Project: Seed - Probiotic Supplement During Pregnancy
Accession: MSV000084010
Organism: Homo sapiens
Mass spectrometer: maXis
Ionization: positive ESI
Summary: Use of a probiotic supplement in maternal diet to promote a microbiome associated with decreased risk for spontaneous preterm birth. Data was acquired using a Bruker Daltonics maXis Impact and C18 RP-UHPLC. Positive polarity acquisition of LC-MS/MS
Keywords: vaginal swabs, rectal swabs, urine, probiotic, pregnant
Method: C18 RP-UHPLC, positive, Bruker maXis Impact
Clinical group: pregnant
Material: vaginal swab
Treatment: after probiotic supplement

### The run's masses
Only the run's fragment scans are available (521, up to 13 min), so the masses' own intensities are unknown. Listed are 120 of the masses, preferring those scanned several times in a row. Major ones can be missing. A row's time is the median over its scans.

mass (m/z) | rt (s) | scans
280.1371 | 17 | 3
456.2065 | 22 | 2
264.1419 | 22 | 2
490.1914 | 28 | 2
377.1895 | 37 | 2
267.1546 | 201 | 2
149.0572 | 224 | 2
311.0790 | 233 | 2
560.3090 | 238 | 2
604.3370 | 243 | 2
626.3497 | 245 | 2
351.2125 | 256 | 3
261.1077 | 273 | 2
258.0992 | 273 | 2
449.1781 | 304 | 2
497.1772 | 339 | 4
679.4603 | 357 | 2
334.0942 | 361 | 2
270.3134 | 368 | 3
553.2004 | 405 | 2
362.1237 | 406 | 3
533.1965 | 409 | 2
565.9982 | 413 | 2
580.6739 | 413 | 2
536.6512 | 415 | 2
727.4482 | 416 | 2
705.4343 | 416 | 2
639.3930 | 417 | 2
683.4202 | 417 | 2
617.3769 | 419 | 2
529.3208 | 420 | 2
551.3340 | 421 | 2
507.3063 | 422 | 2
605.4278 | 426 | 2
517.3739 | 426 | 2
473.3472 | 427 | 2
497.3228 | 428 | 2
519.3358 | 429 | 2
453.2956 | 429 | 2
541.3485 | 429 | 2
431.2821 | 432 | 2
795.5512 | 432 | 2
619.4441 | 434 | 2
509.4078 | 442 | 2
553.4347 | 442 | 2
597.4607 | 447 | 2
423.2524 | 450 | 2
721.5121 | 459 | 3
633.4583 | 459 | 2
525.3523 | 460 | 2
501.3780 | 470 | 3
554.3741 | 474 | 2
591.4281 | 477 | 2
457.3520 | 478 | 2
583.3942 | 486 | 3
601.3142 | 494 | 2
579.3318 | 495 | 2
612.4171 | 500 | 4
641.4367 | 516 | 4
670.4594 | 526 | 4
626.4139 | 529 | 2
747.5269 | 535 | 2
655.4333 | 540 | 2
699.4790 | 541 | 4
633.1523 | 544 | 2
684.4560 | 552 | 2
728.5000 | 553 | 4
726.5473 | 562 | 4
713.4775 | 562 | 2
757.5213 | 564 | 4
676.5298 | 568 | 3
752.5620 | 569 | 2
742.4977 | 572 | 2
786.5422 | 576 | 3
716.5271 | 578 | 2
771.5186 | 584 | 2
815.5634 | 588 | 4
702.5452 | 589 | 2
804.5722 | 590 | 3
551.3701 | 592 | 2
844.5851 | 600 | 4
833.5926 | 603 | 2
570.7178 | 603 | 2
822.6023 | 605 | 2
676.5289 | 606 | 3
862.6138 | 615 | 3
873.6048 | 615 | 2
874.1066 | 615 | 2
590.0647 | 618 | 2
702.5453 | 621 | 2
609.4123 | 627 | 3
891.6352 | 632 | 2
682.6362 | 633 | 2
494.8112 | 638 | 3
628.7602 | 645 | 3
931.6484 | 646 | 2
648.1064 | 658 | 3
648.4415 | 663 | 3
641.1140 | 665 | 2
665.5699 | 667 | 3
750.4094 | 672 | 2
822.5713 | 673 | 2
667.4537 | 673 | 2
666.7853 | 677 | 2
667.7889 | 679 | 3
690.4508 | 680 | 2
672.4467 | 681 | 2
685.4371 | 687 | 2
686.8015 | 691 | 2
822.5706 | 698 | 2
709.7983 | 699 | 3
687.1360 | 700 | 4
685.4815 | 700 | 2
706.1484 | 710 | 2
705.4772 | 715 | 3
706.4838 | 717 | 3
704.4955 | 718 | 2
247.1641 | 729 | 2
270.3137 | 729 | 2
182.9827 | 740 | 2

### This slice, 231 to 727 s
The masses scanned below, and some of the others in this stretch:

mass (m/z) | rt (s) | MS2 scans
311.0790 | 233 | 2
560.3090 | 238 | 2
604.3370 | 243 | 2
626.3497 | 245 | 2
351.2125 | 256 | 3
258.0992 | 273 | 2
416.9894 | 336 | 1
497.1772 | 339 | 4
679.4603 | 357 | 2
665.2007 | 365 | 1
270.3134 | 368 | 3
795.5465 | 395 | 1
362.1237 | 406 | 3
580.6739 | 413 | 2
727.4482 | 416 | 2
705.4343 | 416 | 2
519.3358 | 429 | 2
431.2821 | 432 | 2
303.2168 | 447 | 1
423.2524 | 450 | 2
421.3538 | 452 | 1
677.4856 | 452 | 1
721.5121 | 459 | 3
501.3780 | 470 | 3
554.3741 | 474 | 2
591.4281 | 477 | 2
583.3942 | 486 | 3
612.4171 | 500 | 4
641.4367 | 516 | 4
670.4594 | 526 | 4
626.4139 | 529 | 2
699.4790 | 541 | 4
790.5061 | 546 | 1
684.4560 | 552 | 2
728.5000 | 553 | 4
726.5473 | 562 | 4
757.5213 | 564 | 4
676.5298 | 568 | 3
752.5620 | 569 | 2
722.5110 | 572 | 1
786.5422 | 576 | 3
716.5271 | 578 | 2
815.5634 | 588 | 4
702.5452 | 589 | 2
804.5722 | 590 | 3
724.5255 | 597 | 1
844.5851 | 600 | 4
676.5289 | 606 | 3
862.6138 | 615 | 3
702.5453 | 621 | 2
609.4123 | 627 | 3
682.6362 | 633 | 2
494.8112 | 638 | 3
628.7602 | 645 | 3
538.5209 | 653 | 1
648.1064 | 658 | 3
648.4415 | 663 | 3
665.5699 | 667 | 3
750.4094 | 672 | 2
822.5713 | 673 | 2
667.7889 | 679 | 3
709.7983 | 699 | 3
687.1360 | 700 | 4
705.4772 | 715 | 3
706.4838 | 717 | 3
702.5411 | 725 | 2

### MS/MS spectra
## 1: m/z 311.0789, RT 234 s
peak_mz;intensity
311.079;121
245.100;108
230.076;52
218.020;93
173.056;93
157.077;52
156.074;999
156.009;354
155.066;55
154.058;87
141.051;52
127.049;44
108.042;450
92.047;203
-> Putatively Sulfadimethoxine (C12H14N4O4S, [M+H]+): COc1cc(NS(=O)(=O)c2ccc(N)cc2)nc(OC)n1 The spectrum does not separate it from Sulfadoxine (COc1ncnc(NS(=O)(=O)c2ccc(N)cc2)c1OC). (Benzenoids / Benzene and substituted derivatives).
Peak assignments:
- m/z 311.079 C12H15N4O4S+ precursor
- m/z 173.056 C6H9N2O4+
- m/z 127.049 C5H7N2O2+

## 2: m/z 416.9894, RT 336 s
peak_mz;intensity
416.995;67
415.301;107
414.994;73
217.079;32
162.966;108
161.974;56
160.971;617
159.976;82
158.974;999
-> Reads as inorganic or metal-containing ion.

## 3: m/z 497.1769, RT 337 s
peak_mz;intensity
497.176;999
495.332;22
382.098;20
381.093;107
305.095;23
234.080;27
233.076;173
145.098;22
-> C25H30NaO9+; most likely C25H30O9 as [M+Na]+. No structure assigned. Likely class: Benzene and substituted derivatives.
Peak assignments:
- m/z 497.176 C25H30NaO9+ precursor
- m/z 381.093 C19H18NaO7+
- m/z 233.076 C11H14NaO4+

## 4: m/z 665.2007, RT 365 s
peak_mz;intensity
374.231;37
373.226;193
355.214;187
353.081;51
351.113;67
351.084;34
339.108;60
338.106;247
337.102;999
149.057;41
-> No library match. Formula candidates: C26H37N2O18+ 0.14.

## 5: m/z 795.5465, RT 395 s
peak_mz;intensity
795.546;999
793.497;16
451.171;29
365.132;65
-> Ion formula probably C39H80NaO14+. This ion alone may not settle the call.

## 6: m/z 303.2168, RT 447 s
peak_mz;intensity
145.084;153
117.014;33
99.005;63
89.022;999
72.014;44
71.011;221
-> [M+H]+ of C16H30O5; best candidate, uncertain: dibutyl 2-butoxybutanedioate, CCCCOC(=O)CC(OCCCC)C(=O)OCCCC.
Chance of each structure for C16H30O5 [M+H]+:
- dibutyl 2-butoxybutanedioate, CCCCOC(=O)CC(OCCCC)C(=O)OCCCC 59%
- bis(2-methylpropyl) 2-(2-methylpropoxy)butanedioate, CC(C)COC(=O)CC(OCC(C)C)C(=O)OCC(C)C 9%
- other 32%
Peak assignments:
- m/z 89.022 C3H5O3+
- m/z 71.011 C3H3O2+

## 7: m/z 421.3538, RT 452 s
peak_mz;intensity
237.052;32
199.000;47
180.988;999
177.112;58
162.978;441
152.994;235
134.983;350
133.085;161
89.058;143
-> Ion formula probably C23H49O6+. Much of the strong signal is not assigned to this ion.

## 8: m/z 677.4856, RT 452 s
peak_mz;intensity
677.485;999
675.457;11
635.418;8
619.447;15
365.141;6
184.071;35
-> Ion formula probably C35H70N2O8P+. A better scan would help confirm this.

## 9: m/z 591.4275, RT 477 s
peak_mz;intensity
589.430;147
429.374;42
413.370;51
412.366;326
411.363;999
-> C35H59O7+; most likely C35H58O7 as [M+H]+. No structure assigned.
Chance of each structure for C35H58O7 [M+H]+:
- CCC(CCC(C)C1CCC2C3C(=O)C=C4CC(OC5OC(CO)C(O)C(O)C5O)CCC4(C)C3CCC12C)C(C)C 47%
- other 53%
Peak assignments:
- m/z 429.374 C29H49O2+
- m/z 411.363 C29H47O+

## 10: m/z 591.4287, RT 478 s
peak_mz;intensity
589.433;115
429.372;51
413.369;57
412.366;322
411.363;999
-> C35H59O7+; most likely C35H58O7 as [M+H]+. No structure assigned.
Chance of each structure for C35H58O7 [M+H]+:
- CCC(CCC(C)C1CCC2C3C(=O)C=C4CC(OC5OC(CO)C(O)C(O)C5O)CCC4(C)C3CCC12C)C(C)C 47%
- other 53%
Peak assignments:
- m/z 429.372 C29H49O2+
- m/z 411.363 C29H47O+

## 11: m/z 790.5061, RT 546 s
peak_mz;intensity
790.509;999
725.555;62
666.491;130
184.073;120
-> Ion formula probably C44H73NO9P+.

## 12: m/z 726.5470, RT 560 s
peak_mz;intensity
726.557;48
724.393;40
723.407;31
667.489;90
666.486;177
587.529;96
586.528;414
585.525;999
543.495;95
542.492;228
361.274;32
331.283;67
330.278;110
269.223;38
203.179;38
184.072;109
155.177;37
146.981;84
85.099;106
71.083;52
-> Ion formula probably C39H78NNaO7P+. This ion alone may not settle the call.
Peak assignments:
- m/z 666.486 C36H70NNaO6P+
- m/z 585.525 C37H70NaO3+
- m/z 331.283 C19H39O4+
- m/z 146.981 C2H5NaO4P+

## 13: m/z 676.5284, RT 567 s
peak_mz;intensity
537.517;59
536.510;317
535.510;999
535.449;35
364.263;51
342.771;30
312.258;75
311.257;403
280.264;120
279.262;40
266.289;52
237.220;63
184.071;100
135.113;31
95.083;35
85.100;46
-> The ion is C37H75NO7P+. Likely class: Glycerophospholipids.
Peak assignments:
- m/z 535.510 C35H67O3+
- m/z 311.257 C19H35O3+
- m/z 280.264 C18H34NO+
- m/z 237.220 C16H29O+
- m/z 85.100 C6H13+

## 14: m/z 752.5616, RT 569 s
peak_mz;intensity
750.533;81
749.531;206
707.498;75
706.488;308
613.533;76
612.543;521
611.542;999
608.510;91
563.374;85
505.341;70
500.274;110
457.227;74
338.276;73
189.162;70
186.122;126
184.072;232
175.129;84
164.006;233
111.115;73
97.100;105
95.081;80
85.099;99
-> Ion formula probably C43H79NO7P+.
Peak assignments:
- m/z 707.498 C41H72O7P+
- m/z 613.533 C37H74O4P+
- m/z 612.543 C37H75NO3P+
- m/z 611.542 C41H71O3+
- m/z 500.274 C25H43NO7P+
- m/z 189.162 C14H21+
- m/z 184.072 C5H15NO4P+
- m/z 111.115 C8H15+
- m/z 97.100 C7H13+

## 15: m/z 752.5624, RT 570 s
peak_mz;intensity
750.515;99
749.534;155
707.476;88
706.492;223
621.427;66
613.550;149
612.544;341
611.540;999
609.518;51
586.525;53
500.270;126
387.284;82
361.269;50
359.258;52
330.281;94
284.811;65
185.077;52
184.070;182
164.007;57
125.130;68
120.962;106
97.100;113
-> The ion is C43H79NO7P+. Likely class: Glycerophospholipids.
Peak assignments:
- m/z 621.427 C36H62O6P+
- m/z 611.540 C41H71O3+
- m/z 359.258 C23H35O3+
- m/z 330.281 C22H36NO+
- m/z 97.100 C7H13+

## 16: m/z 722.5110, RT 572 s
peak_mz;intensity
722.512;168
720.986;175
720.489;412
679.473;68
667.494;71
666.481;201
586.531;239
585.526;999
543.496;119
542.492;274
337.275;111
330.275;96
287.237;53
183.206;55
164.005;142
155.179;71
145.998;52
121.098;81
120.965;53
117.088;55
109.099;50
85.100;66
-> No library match. No confident formula. Small ions: 155.179 C11H23+, 85.100 C6H13+.

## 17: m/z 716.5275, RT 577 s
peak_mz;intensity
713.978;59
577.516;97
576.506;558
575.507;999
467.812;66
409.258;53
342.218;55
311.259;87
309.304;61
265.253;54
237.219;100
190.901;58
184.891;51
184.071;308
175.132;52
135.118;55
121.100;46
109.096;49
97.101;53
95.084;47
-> The ion is C39H75NO8P+. Likely class: Glycerophospholipids.
Peak assignments:
- m/z 575.507 C37H67O4+
- m/z 342.218 C18H33NO3P+
- m/z 311.259 C19H35O3+
- m/z 265.253 C18H33O+
- m/z 237.219 C16H29O+
- m/z 175.132 C9H19O3+
- m/z 135.118 C10H15+
- m/z 121.100 C9H13+
- m/z 97.101 C7H13+
- m/z 95.084 C7H11+

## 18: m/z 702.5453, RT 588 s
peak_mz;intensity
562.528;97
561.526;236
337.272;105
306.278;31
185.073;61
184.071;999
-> The ion is C39H77NO7P+. Likely class: Glycerophospholipids.
Peak assignments:
- m/z 561.526 C37H69O3+
- m/z 337.272 C21H37O3+

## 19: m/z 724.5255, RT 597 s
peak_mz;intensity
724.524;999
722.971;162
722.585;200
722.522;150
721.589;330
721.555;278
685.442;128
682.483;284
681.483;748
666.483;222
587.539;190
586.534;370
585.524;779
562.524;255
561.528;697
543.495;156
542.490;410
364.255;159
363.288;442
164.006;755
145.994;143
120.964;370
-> Likely the lipid PE O-34:2 (C39H76NO7P, [M+Na]+).
Peak assignments:
- m/z 724.524 C39H76NNaO7P+ precursor
- m/z 682.483 C36H70NNaO7P+
- m/z 681.483 C37H71NaO7P+
- m/z 587.539 C37H72NaO3+
- m/z 586.534 C35H73NO3P+
- m/z 585.524 C37H70NaO3+

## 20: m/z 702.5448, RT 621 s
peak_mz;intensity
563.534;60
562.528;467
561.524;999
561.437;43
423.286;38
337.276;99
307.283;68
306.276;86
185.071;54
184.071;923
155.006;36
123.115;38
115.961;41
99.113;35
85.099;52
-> The ion is C39H77NO7P+. Likely class: Glycerophospholipids.
Peak assignments:
- m/z 561.524 C37H69O3+
- m/z 337.276 C21H37O3+
- m/z 306.276 C20H36NO+

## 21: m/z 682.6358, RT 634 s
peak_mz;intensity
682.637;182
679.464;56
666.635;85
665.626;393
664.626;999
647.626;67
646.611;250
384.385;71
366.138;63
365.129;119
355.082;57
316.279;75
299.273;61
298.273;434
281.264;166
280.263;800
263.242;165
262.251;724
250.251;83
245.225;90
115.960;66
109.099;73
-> C42H84NO5+; most likely C42H83NO5 as [M+H]+. No structure assigned. Likely class: Sphingolipids.
Peak assignments:
- m/z 682.637 C42H84NO5+ precursor
- m/z 664.626 C42H82NO4+
- m/z 646.611 C42H80NO3+
- m/z 384.385 C24H50NO2+
- m/z 299.273 C22H35+
- m/z 298.273 C18H36NO2+
- m/z 280.263 C18H34NO+
- m/z 262.251 C18H32N+
- m/z 250.251 C17H32N+
- m/z 245.225 C18H29+

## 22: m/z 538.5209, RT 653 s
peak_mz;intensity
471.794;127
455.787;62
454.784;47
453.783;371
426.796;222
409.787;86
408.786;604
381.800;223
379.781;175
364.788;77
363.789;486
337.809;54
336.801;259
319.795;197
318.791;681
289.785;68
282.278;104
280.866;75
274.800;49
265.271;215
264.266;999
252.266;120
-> ceramide; Cer 18:1;O2/16:0; C34H67NO3; [M+H]+. Double-bond positions are not determined.
Peak assignments:
- m/z 282.278 C18H36NO+
- m/z 264.266 C18H34N+
- m/z 252.266 C17H34N+

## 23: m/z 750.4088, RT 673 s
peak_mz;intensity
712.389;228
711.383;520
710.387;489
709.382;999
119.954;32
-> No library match. Formula candidates: C39H60NO13+ 0.09.

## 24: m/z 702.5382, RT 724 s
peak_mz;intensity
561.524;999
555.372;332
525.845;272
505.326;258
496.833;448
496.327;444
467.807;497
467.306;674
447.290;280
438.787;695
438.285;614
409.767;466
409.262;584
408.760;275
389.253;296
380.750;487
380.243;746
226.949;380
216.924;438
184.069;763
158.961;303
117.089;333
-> Ion formula probably C39H77NO7P+. A better scan would help confirm this. Much of the strong signal is not assigned to this ion.

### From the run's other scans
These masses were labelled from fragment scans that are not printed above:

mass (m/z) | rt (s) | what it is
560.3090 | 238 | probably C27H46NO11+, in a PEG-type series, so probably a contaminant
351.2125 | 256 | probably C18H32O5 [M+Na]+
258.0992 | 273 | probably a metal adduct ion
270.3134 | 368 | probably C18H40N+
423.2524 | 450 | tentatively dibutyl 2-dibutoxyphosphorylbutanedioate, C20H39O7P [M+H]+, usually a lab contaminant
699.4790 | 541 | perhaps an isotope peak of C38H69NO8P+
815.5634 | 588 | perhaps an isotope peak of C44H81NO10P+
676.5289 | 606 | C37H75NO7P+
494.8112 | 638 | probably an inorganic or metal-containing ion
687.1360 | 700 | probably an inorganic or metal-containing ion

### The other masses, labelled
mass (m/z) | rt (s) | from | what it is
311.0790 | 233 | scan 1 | putatively Sulfadimethoxine or an isomer, C12H14N4O4S [M+H]+, often an added standard
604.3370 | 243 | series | likely a PEG-type polymer or detergent, one of a series 44.026 Da apart in neutral mass
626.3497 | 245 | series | likely a PEG-type polymer or detergent, one of a series 44.026 Da apart in neutral mass
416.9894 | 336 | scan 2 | probably an inorganic or metal-containing ion
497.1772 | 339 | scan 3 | probably C25H30O9 [M+Na]+
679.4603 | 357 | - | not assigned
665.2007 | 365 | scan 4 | not assigned
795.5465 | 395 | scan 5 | tentatively C39H80NaO14+
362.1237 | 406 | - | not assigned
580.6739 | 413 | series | likely a PEG-type polymer or detergent, one of a series 44.026 Da apart in neutral mass
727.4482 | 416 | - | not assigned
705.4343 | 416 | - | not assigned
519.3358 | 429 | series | likely a PEG-type polymer or detergent, one of a series 44.026 Da apart in neutral mass
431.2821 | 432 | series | likely a PEG-type polymer or detergent, one of a series 44.026 Da apart in neutral mass
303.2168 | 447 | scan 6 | tentatively dibutyl 2-butoxybutanedioate, C16H30O5 [M+H]+, usually a lab contaminant
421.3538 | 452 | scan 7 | tentatively C23H49O6+ (the spectrum may be mixed)
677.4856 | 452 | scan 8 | tentatively C35H70N2O8P+
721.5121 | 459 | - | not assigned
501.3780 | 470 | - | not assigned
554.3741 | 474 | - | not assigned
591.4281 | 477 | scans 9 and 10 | probably C35H58O7 [M+H]+
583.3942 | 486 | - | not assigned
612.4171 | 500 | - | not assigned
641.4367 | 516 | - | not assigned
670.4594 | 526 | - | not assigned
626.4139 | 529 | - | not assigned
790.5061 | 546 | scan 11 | tentatively C44H73NO9P+
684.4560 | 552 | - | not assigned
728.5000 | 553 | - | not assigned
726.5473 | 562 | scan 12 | tentatively C39H78NNaO7P+
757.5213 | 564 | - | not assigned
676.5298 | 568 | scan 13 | C37H75NO7P+
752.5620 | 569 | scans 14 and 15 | tentatively C43H79NO7P+
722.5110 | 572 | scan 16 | not assigned
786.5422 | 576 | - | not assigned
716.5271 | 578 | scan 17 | C39H75NO8P+
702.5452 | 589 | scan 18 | C39H77NO7P+
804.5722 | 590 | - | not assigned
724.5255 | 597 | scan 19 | likely PE O-34:2, C39H76NO7P [M+Na]+
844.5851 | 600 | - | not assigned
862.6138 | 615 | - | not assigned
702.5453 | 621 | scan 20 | C39H77NO7P+
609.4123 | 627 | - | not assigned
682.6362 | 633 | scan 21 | probably C42H83NO5 [M+H]+
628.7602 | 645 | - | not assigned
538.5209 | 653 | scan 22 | Cer 18:1;O2/16:0, C34H67NO3 [M+H]+
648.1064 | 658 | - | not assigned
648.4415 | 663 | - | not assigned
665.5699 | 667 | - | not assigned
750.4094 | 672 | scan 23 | not assigned
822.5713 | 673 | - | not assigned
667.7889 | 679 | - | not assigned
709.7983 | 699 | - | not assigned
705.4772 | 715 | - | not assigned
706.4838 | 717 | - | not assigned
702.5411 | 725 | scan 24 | tentatively C39H77NO7P+ (the spectrum may be mixed)